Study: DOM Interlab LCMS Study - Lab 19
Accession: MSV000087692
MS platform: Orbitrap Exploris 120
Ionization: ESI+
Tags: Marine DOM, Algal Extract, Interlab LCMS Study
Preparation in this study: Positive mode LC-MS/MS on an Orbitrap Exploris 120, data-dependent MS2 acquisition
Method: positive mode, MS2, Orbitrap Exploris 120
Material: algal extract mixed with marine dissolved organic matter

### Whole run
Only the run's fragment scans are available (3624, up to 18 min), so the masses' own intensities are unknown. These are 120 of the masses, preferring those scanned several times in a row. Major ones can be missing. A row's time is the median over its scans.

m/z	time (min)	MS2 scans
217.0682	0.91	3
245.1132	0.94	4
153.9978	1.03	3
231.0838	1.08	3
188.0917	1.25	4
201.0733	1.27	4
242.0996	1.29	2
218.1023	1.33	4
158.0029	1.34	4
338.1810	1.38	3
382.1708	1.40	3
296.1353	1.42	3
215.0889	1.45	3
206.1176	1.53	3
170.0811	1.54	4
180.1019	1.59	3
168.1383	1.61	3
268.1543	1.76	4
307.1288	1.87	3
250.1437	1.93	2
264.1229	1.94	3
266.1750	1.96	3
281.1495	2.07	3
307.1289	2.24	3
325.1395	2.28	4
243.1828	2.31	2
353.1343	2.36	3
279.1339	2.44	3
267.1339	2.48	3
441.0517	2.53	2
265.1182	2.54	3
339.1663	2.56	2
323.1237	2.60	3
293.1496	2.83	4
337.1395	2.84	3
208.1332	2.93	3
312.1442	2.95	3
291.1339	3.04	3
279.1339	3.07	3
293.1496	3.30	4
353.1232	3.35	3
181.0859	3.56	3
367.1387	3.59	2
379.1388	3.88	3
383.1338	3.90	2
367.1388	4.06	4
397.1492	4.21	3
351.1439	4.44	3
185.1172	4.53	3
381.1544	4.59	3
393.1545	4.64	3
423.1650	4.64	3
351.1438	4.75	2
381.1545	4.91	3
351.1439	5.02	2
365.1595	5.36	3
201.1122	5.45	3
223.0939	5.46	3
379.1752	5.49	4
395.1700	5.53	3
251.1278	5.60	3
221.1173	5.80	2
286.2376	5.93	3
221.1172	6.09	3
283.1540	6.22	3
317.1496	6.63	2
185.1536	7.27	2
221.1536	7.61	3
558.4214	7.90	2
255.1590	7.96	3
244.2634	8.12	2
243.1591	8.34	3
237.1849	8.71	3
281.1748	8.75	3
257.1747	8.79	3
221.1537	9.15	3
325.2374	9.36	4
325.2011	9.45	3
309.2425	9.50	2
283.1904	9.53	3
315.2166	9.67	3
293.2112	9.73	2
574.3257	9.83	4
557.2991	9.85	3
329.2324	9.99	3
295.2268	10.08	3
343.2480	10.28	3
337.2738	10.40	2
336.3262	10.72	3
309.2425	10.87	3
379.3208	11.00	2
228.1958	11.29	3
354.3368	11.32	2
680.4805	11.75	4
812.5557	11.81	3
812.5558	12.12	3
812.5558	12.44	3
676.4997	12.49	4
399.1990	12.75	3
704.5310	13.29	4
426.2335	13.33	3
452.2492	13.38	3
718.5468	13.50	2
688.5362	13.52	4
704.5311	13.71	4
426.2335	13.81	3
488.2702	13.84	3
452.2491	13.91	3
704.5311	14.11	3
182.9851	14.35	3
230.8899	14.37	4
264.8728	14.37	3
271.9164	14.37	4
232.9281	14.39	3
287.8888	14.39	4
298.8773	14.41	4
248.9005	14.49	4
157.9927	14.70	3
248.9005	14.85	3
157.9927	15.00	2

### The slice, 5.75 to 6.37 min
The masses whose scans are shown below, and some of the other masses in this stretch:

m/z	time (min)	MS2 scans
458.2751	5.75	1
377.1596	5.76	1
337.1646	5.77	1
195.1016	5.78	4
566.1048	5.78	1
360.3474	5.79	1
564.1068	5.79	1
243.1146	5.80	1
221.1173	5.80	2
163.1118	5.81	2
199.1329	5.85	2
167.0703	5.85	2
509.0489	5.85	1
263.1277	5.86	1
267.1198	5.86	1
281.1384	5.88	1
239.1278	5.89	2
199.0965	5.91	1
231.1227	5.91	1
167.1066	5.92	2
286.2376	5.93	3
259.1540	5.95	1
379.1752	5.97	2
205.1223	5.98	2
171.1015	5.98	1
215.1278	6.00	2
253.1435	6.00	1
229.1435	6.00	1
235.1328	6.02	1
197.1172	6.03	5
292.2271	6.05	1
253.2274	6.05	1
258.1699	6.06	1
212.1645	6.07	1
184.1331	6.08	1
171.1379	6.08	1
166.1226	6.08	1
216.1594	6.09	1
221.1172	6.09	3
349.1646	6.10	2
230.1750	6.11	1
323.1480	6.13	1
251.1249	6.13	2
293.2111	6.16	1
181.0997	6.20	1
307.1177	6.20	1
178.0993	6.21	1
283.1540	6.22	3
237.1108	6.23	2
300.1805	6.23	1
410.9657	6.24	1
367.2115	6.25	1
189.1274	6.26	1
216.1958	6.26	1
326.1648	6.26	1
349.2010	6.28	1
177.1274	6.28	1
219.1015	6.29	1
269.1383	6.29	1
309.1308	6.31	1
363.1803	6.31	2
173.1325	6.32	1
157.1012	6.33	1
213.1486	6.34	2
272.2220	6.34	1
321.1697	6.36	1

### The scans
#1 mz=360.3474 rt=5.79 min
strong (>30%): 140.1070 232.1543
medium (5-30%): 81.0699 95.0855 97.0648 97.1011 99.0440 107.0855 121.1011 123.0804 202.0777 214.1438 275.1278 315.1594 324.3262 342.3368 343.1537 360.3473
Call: Mass differences fit H2O to 342.3368, 2 H2O to 324.3262. Fragments with one fitting formula: 140.1070 C8H14NO+, 107.0855 C8H11+, 99.0440 C5H7O2+, 97.1011 C7H13+, 97.0648 C6H9O+, 95.0855 C7H11+, 81.0699 C6H9+. No confident formula. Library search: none.

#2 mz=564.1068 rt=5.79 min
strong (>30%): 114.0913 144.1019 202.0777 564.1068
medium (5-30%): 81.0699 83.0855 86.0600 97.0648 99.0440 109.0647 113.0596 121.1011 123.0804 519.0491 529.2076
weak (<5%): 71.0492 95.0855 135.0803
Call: Mass differences fit C2H7N to 519.0491. Fragments with one fitting formula: 144.1019 C7H14NO2+, 114.0913 C6H12NO+, 113.0596 C6H9O2+, 109.0647 C7H9O+, 99.0440 C5H7O2+, 97.0648 C6H9O+, 86.0600 C4H8NO+, 83.0855 C6H11+, 81.0699 C6H9+. No confident formula. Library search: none.

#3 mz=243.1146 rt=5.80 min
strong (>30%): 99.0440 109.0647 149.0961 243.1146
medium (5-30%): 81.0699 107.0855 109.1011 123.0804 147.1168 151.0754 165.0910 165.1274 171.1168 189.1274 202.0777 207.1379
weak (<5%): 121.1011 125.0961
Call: Tentative composition C13H20ClO2+. This spectrum alone may not be enough to confirm it. (p = 0.63).
Peaks:
  243.1146 C13H20ClO2+ (precursor)
  207.1379 C13H19O2+ loss of HCl
  189.1274 C13H17O+
  171.1168 C13H15+
  165.1274 C11H17O+ loss of C2H3ClO
  165.0910 C10H13O2+ loss of C3H7Cl
  151.0754 C9H11O2+ loss of C4H9Cl
  149.0961 C10H13O+ loss of C3H7ClO
  147.1168 C11H15+ loss of C2H5ClO2
  125.0961 C8H13O+
  109.1011 C8H13+
  109.0647 C7H9O+
  107.0855 C8H11+
  99.0440 C5H7O2+
  81.0699 C6H9+

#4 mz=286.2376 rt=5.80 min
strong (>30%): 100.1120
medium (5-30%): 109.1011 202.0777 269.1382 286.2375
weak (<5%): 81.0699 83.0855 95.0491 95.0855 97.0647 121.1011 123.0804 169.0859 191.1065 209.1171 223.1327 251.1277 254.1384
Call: Tentative composition C16H32NO3+. (p = 0.58).
Peaks:
  286.2375 C16H32NO3+ (precursor)
  109.1011 C8H13+
  100.1120 C6H14N+
  95.0855 C7H11+
  81.0699 C6H9+

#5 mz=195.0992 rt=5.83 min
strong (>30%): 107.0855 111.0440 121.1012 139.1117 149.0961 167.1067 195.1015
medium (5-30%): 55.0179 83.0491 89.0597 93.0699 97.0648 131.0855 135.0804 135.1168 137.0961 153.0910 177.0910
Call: Fragments with one fitting formula: 153.0910 C9H13O2+, 139.1117 C9H15O+, 97.0648 C6H9O+, 89.0597 C4H9O2+, 83.0491 C5H7O+, 55.0179 C3H3O+. Possible markers: 89.0597 (polyethylene glycol unit). No confident formula. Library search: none.

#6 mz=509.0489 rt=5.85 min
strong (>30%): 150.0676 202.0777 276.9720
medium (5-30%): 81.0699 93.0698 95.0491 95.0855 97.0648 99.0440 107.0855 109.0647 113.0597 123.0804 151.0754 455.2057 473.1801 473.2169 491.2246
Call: Fragments with one fitting formula: 151.0754 C9H11O2+, 113.0597 C6H9O2+, 109.0647 C7H9O+, 107.0855 C8H11+, 99.0440 C5H7O2+, 97.0648 C6H9O+, 95.0855 C7H11+, 95.0491 C6H7O+, 93.0698 C7H9+, 81.0699 C6H9+. No confident formula. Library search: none.

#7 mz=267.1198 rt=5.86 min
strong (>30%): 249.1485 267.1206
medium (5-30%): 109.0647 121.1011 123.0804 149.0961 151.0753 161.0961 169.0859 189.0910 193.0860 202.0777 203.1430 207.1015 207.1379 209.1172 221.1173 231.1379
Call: Tentative composition C12H20NaO5+. (p = 0.61).
Peaks:
  267.1206 C12H20NaO5+ (precursor)
  209.1172 C12H17O3+
  207.1015 C12H15O3+
  193.0860 C11H13O3+
  189.0910 C12H13O2+
  169.0859 C9H13O3+ loss of C3H7NaO2
  161.0961 C11H13O+
  151.0753 C9H11O2+
  149.0961 C10H13O+
  109.0647 C7H9O+

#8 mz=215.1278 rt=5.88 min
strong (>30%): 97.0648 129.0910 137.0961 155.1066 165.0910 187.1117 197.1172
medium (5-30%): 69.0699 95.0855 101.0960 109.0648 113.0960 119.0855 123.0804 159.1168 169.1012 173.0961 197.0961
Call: Ion C11H19O4+, likely [M+H]+ of C11H18O4; structure open. (p = 0.84).
Peaks:
  197.1172 C11H17O3+ loss of H2O
  165.0910 C10H13O2+
  155.1066 C9H15O2+ loss of C2H4O2
  129.0910 C7H13O2+ loss of C4H6O2
  119.0855 C9H11+
  113.0960 C7H13O+
  109.0648 C7H9O+
  101.0960 C6H13O+
  97.0648 C6H9O+
  95.0855 C7H11+
  69.0699 C5H9+

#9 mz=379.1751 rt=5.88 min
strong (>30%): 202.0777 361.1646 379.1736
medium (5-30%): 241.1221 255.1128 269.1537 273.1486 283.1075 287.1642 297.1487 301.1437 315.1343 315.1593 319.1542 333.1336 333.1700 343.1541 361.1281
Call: Ion C20H27O7+, likely [M+H]+ of C20H26O7; structure open. (p = 0.84).
Structure candidates for C20H26O7 [M+H]+, most likely first:
  Chaparrinone, CC1=CC(=O)C(O)C2(C)C1CC1OC(=O)CC3C(C)C(O)C4(O)OCC13C42 (0.15)
  not listed (0.85)
Peaks:
  379.1736 C20H27O7+ (precursor)
  361.1646 C20H25O6+ loss of H2O
  343.1541 C20H23O5+ loss of 2 H2O
  333.1700 C19H25O5+ loss of CH2O2
  333.1336 C18H21O6+ loss of C2H6O
  319.1542 C18H23O5+ loss of C2H4O2
  315.1593 C19H23O4+ loss of CH2O2 + H2O
  301.1437 C18H21O4+ loss of C2H6O3
  297.1487 C19H21O3+
  287.1642 C18H23O3+ loss of C2H4O4
  273.1486 C17H21O3+
  269.1537 C18H21O2+
  241.1221 C16H17O2+

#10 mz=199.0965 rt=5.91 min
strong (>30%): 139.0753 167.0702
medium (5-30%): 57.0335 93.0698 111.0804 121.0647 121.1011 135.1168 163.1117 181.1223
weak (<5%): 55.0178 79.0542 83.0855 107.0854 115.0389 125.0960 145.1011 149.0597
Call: Ion C10H15O4+, likely [M+H]+ of C10H14O4; structure open. (p = 0.89).
Peaks:
  167.0702 C9H11O3+ loss of CH4O
  149.0597 C9H9O2+
  139.0753 C8H11O2+ loss of C2H4O2
  121.0647 C8H9O+ loss of C2H6O3
  111.0804 C7H11O+ loss of C3H4O3
  93.0698 C7H9+
  57.0335 C3H5O+

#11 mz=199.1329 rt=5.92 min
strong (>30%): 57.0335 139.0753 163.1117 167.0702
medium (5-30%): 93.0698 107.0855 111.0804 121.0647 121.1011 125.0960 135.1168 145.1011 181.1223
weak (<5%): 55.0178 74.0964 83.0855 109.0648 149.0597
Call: Ion C11H19O3+, likely [M+H]+ of C11H18O3; structure open. (p = 0.80).
Peaks:
  181.1223 C11H17O2+ loss of H2O
  163.1117 C11H15O+ loss of 2 H2O
  145.1011 C11H13+ loss of 3 H2O
  139.0753 C8H11O2+ loss of C3H8O
  135.1168 C10H15+ loss of CH2O2 + H2O
  125.0960 C8H13O+ loss of C3H6O2
  121.0647 C8H9O+
  111.0804 C7H11O+ loss of C4H8O2
  107.0855 C8H11+ loss of C3H8O3
  93.0698 C7H9+
  83.0855 C6H11+
  57.0335 C3H5O+
  55.0178 C3H3O+

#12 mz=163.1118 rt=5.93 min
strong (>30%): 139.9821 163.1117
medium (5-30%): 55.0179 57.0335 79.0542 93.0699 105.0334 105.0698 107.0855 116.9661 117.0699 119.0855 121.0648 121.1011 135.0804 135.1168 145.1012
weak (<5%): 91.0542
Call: The ion is C11H15O+. (p = 1.00).
Peaks:
  163.1117 C11H15O+ (precursor)
  145.1012 C11H13+ loss of H2O
  135.1168 C10H15+ loss of CO
  135.0804 C9H11O+ loss of C2H4
  121.0648 C8H9O+ loss of C3H6
  119.0855 C9H11+ loss of C2H4O
  117.0699 C9H9+ loss of C2H6O
  107.0855 C8H11+ loss of C3H4O
  105.0698 C8H9+ loss of C3H6O
  105.0334 C7H5O+ loss of C4H10
  93.0699 C7H9+ loss of C4H6O
  91.0542 C7H7+ loss of C4H8O
  79.0542 C6H7+ loss of C5H8O
  57.0335 C3H5O+
  55.0179 C3H3O+

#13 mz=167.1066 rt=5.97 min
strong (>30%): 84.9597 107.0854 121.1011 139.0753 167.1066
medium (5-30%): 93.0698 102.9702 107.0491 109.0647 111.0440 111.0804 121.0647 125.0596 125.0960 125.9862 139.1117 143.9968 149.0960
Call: The ion is C10H15O2+. This scan alone may not settle the call. (p = 0.98).
Peaks:
  167.1066 C10H15O2+ (precursor)
  149.0960 C10H13O+ loss of H2O
  139.1117 C9H15O+ loss of CO
  139.0753 C8H11O2+ loss of C2H4
  125.0960 C8H13O+ loss of C2H2O
  125.0596 C7H9O2+ loss of C3H6
  121.0647 C8H9O+ loss of C2H6O
  111.0804 C7H11O+ loss of C3H4O
  111.0440 C6H7O2+ loss of C4H8
  109.0647 C7H9O+ loss of C3H6O
  107.0854 C8H11+ loss of C2H4O2
  107.0491 C7H7O+ loss of C3H8O
  93.0698 C7H9+ loss of C3H6O2

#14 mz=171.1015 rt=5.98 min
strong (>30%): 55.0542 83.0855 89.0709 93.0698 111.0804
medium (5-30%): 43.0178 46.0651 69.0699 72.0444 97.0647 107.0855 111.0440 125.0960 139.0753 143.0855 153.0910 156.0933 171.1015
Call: Ion C9H15O3+, likely [M+H]+ of C9H14O3; structure open. (p = 0.86).
Peaks:
  171.1015 C9H15O3+ (precursor)
  153.0910 C9H13O2+ loss of H2O
  139.0753 C8H11O2+ loss of CH4O
  125.0960 C8H13O+ loss of CH2O2
  111.0804 C7H11O+ loss of C2H4O2
  111.0440 C6H7O2+ loss of C3H8O
  107.0855 C8H11+ loss of CH2O2 + H2O
  97.0647 C6H9O+ loss of C3H6O2
  93.0698 C7H9+ loss of C2H6O3
  83.0855 C6H11+ loss of C3H4O3
  69.0699 C5H9+
  55.0542 C4H7+
  43.0178 C2H3O+

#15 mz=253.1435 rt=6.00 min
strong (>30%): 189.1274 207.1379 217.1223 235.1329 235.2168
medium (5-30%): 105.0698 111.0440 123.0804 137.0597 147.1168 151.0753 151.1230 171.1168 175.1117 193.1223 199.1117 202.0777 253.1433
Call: Ion C14H21O4+, likely [M+H]+ of C14H20O4; structure open. (p = 0.91).
Peaks:
  253.1433 C14H21O4+ (precursor)
  235.1329 C14H19O3+ loss of H2O
  217.1223 C14H17O2+ loss of 2 H2O
  207.1379 C13H19O2+ loss of CH2O2
  199.1117 C14H15O+ loss of 3 H2O
  193.1223 C12H17O2+ loss of C2H4O2
  189.1274 C13H17O+ loss of CH2O2 + H2O
  175.1117 C12H15O+ loss of C2H6O3
  171.1168 C13H15+
  151.0753 C9H11O2+
  147.1168 C11H15+
  137.0597 C8H9O2+
  111.0440 C6H7O2+
  105.0698 C8H9+

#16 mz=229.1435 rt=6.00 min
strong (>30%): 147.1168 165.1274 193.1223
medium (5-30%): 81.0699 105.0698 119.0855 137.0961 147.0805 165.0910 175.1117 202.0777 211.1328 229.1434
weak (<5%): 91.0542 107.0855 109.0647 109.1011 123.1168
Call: Likely the lipid FA 12:2;O2 (C12H20O4, [M+H]+). (p = 0.72).
Peaks:
  229.1434 C12H21O4+ (precursor)
  211.1328 C12H19O3+ loss of H2O
  193.1223 C12H17O2+ loss of 2 H2O
  175.1117 C12H15O+ loss of 3 H2O
  165.1274 C11H17O+ loss of CH2O2 + H2O
  165.0910 C10H13O2+
  147.1168 C11H15+
  147.0805 C10H11O+
  119.0855 C9H11+
  109.1011 C8H13+
  109.0647 C7H9O+
  107.0855 C8H11+
  105.0698 C8H9+
  91.0542 C7H7+
  81.0699 C6H9+

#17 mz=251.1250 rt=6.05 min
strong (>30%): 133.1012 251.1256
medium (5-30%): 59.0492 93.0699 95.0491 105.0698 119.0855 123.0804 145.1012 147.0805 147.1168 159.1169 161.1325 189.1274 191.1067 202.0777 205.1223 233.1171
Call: Tentative composition C12H20NaO4+. This scan alone may not settle the call. (p = 0.65).
Peaks:
  251.1256 C12H20NaO4+ (precursor)
  191.1067 C12H15O2+
  159.1169 C12H15+
  147.1168 C11H15+
  147.0805 C10H11O+
  145.1012 C11H13+
  133.1012 C10H13+
  119.0855 C9H11+
  105.0698 C8H9+
  95.0491 C6H7O+
  93.0699 C7H9+
  59.0492 C3H7O+

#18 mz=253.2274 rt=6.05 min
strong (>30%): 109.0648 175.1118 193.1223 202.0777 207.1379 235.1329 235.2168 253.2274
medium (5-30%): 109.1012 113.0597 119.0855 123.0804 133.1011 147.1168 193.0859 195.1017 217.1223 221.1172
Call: Tentative composition C15H29N2O+. This spectrum alone may not be enough to confirm it.

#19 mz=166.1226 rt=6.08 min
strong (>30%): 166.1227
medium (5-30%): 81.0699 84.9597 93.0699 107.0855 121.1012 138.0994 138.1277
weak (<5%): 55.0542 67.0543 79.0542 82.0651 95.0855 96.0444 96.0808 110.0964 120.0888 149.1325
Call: Tentative composition C10H16NO+. (p = 0.84).
Peaks:
  166.1227 C10H16NO+ (precursor)
  138.1277 C9H16N+ loss of CO
  110.0964 C7H12N+ loss of C3H4O
  107.0855 C8H11+ loss of C2H5NO
  96.0808 C6H10N+ loss of C4H6O
  96.0444 C5H6NO+ loss of C5H10
  95.0855 C7H11+ loss of C3H5NO
  93.0699 C7H9+ loss of C3H7NO
  82.0651 C5H8N+ loss of C5H8O
  81.0699 C6H9+ loss of C4H7NO
  79.0542 C6H7+ loss of C4H9NO
  67.0543 C5H7+ loss of C5H9NO
  55.0542 C4H7+

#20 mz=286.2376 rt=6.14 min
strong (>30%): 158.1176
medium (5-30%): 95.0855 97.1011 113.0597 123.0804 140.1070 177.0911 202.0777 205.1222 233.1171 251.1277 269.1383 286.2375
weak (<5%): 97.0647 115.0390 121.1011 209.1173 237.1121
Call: Tentative composition C16H32NO3+. This spectrum alone may not be enough to confirm it. (p = 0.61).
Peaks:
  286.2375 C16H32NO3+ (precursor)
  158.1176 C8H16NO2+
  140.1070 C8H14NO+
  115.0390 C5H7O3+
  113.0597 C6H9O2+
  97.1011 C7H13+
  97.0647 C6H9O+
  95.0855 C7H11+

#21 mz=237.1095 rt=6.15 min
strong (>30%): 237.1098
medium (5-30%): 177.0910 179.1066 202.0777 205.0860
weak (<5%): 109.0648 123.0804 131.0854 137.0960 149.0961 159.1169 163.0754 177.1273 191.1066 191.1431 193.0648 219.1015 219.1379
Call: Ion C11H18NaO4+, likely [M+Na]+ of C11H18O4; structure open. Another ion of the same compound would help confirm this. (p = 0.88).
Peaks:
  237.1098 C11H18NaO4+ (precursor)
  179.1066 C11H15O2+
  177.0910 C11H13O2+
  163.0754 C10H11O2+
  149.0961 C10H13O+
  131.0854 C10H11+
  109.0648 C7H9O+

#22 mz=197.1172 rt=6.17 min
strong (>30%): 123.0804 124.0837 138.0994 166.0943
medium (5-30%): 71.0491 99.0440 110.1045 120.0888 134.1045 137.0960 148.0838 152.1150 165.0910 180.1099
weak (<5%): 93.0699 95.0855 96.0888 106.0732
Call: The ion is C11H17O3+. This scan alone may not settle the call. Much of the strong signal is not assigned to this ion.

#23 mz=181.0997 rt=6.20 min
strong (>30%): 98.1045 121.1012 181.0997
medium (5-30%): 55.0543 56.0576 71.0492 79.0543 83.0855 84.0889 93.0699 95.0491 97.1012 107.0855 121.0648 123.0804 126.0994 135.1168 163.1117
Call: Fragments with one fitting formula: 107.0855 C8H11+, 93.0699 C7H9+, 79.0543 C6H7+, 55.0543 C4H7+. No confident formula. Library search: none.

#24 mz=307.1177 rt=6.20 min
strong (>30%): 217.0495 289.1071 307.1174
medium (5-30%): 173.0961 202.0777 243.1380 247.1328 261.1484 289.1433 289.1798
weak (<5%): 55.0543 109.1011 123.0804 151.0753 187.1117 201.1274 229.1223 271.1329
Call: Tentative composition C16H19O6+. This spectrum alone may not be enough to confirm it. (p = 0.60).
Peaks:
  307.1174 C16H19O6+ (precursor)
  289.1071 C16H17O5+ loss of H2O
  229.1223 C15H17O2+ loss of CH2O4
  217.0495 C12H9O4+ loss of C4H10O2
  201.1274 C14H17O+
  187.1117 C13H15O+
  173.0961 C12H13O+
  151.0753 C9H11O2+
  109.1011 C8H13+
  55.0543 C4H7+

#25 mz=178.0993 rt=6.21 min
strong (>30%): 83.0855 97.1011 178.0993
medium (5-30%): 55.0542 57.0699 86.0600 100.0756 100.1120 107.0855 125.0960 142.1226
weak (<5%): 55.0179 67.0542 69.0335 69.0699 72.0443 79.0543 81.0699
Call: [M+H]+ of C8H16ClNO; best candidate, uncertain: 8-chlorooctanamide, NC(=O)CCCCCCCCl. (p = 0.62).
Structure candidates for C8H16ClNO [M+H]+, most likely first:
  8-chlorooctanamide, NC(=O)CCCCCCCCl (0.62)
  not listed (0.38)
Peaks:
  178.0993 C8H17ClNO+ (precursor)
  142.1226 C8H16NO+ loss of HCl
  100.1120 C6H14N+ loss of C2H3ClO
  100.0756 C5H10NO+ loss of C3H7Cl
  97.1011 C7H13+ loss of CH4ClNO
  86.0600 C4H8NO+ loss of C4H9Cl
  83.0855 C6H11+ loss of C2H6ClNO
  81.0699 C6H9+
  72.0443 C3H6NO+
  69.0699 C5H9+
  69.0335 C4H5O+
  57.0699 C4H9+
  55.0542 C4H7+
  55.0179 C3H3O+

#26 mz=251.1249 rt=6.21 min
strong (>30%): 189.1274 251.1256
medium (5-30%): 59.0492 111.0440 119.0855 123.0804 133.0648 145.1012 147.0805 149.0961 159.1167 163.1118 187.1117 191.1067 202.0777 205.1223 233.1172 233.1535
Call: Ion C12H20NaO4+, likely [M+Na]+ of C12H20O4; structure open. This scan alone may not settle the call. (p = 0.83).
Peaks:
  251.1256 C12H20NaO4+ (precursor)
  191.1067 C12H15O2+
  163.1118 C11H15O+
  159.1167 C12H15+
  149.0961 C10H13O+
  147.0805 C10H11O+
  145.1012 C11H13+
  133.0648 C9H9O+
  119.0855 C9H11+
  111.0440 C6H7O2+
  59.0492 C3H7O+

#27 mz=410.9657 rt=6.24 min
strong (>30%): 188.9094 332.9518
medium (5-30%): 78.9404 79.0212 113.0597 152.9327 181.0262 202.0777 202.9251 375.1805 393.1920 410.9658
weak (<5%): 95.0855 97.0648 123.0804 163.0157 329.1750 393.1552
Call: Likely inorganic or metal-containing ion. (p = 0.80)

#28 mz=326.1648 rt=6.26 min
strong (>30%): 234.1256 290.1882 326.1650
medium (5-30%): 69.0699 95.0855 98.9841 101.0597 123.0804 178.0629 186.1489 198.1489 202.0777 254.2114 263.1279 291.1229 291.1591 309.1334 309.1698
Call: Mass differences fit HCl to 290.1882. Fragments with one fitting formula: 101.0597 C5H9O2+, 95.0855 C7H11+, 69.0699 C5H9+. No confident formula. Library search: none.

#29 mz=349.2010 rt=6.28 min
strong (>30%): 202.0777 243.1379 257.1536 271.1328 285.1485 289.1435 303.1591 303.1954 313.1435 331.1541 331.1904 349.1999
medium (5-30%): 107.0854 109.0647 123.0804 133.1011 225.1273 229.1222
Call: Ion C20H29O5+, likely [M+H]+ of C20H28O5; structure open. (p = 0.86).
Peaks:
  349.1999 C20H29O5+ (precursor)
  331.1904 C20H27O4+ loss of H2O
  303.1954 C19H27O3+ loss of CH2O2
  303.1591 C18H23O4+ loss of C2H6O
  289.1435 C17H21O4+ loss of C3H8O
  285.1485 C18H21O3+
  271.1328 C17H19O3+
  257.1536 C17H21O2+ loss of C3H8O3
  243.1379 C16H19O2+
  229.1222 C15H17O2+
  133.1011 C10H13+
  109.0647 C7H9O+
  107.0854 C8H11+

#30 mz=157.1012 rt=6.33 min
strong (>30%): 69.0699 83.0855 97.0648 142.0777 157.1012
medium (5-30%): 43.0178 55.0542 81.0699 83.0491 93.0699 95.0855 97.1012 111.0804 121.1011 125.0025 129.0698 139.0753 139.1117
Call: The ion is C12H13+.

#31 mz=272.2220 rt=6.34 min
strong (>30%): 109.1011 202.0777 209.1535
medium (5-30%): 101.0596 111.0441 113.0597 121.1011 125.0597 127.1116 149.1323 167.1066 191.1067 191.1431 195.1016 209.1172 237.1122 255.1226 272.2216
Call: Tentative composition C15H30NO3+. (p = 0.54).
Peaks:
  272.2216 C15H30NO3+ (precursor)
  209.1535 C13H21O2+
  191.1431 C13H19O+
  149.1323 C11H17+
  127.1116 C8H15O+
  125.0597 C7H9O2+
  113.0597 C6H9O2+
  111.0441 C6H7O2+
  109.1011 C8H13+
  101.0596 C5H9O2+

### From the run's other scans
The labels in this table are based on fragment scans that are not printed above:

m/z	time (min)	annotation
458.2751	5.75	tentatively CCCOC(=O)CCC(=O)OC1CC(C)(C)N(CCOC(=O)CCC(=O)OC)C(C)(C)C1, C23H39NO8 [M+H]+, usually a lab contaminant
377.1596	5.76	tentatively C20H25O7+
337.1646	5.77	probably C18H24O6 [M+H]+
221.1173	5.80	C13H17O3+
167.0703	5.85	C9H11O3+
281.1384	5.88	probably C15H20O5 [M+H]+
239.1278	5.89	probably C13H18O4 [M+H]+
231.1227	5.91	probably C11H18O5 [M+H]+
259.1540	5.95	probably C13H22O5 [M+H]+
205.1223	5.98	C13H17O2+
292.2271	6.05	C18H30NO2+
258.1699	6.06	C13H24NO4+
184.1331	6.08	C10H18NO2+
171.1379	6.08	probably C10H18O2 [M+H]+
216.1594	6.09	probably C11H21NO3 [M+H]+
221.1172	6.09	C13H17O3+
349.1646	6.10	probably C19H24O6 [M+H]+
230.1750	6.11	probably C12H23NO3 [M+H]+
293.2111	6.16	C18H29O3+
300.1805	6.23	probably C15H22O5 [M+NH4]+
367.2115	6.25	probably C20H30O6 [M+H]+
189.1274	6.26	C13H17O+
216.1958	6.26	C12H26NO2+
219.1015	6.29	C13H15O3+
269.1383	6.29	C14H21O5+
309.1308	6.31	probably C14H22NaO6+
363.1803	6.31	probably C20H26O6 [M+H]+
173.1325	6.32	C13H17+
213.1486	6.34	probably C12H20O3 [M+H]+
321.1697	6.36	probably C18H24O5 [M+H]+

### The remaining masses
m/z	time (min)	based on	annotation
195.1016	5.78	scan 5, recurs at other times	unknown (perhaps background, or a peak's tail)
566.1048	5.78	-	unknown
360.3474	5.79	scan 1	unknown
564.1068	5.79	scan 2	unknown
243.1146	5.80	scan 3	tentatively C13H20ClO2+
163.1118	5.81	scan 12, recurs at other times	C11H15O+ (perhaps background, or a peak's tail)
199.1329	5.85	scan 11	probably C11H18O3 [M+H]+
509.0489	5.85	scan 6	unknown
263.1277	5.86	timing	probably [M+H-H2O]+ of the molecule that gives 281.1384 (C15H20O5)
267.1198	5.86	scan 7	tentatively C12H20NaO5+
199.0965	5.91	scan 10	probably C10H14O4 [M+H]+
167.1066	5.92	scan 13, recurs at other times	probably C10H15O2+ (perhaps background, or a peak's tail)
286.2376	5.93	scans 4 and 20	tentatively C16H32NO3+
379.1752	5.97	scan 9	probably C20H26O7 [M+H]+
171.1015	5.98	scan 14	probably C9H14O3 [M+H]+
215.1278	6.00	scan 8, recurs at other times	probably C11H18O4 [M+H]+ (perhaps background, or a peak's tail)
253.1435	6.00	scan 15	probably C14H20O4 [M+H]+
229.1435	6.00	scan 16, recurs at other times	likely FA 12:2;O2, C12H20O4 [M+H]+ (perhaps background, or a peak's tail)
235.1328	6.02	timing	probably [M+H-H2O]+ of the molecule that gives 253.1435 (C14H20O4)
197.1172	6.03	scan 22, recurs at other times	probably C11H17O3+ (the spectrum may be mixed) (perhaps background, or a peak's tail)
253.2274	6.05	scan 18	tentatively C15H29N2O+
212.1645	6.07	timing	probably [M+H-H2O]+ of the molecule that gives 230.1750 (C12H23NO3)
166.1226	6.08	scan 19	tentatively C10H16NO+
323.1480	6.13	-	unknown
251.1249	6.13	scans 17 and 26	probably C12H20O4 [M+Na]+
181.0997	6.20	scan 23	unknown
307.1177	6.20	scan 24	tentatively C16H19O6+
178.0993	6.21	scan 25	tentatively 8-chlorooctanamide, C8H16ClNO [M+H]+
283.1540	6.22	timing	probably [M+H]+ of the molecule that gives 300.1805 (C15H22O5)
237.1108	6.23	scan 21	probably C11H18O4 [M+Na]+
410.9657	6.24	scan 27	probably an inorganic or metal-containing ion
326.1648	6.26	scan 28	unknown
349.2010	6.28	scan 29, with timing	probably [M+H-H2O]+ of the molecule that gives 367.2115 (C20H30O6)
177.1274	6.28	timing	probably [M+H-2H2O]+ of the molecule that gives 213.1486 (C12H20O3)
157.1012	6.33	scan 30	probably C12H13+
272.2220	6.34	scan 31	tentatively C15H30NO3+

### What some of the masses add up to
- At 5.88 min, 2 masses probably come from one molecule, C15H20O5: 281.1384 [M+H]+ and 263.1277 [M+H-H2O]+.
- At 6.00 min, 2 masses probably come from one molecule, C14H20O4: 253.1435 [M+H]+ and 235.1328 [M+H-H2O]+.
- At 6.11 min, 2 masses probably come from one molecule, C12H23NO3: 230.1750 [M+H]+ and 212.1645 [M+H-H2O]+.
- At 6.23 min, 2 masses probably come from one molecule, C15H22O5: 300.1805 [M+NH4]+ and 283.1540 [M+H]+.
- At 6.25 min, 2 masses probably come from one molecule, C20H30O6: 367.2115 [M+H]+ and 349.2010 [M+H-H2O]+.
- At 6.34 min, 2 masses probably come from one molecule, C12H20O3: 213.1486 [M+H]+ and 177.1274 [M+H-2H2O]+.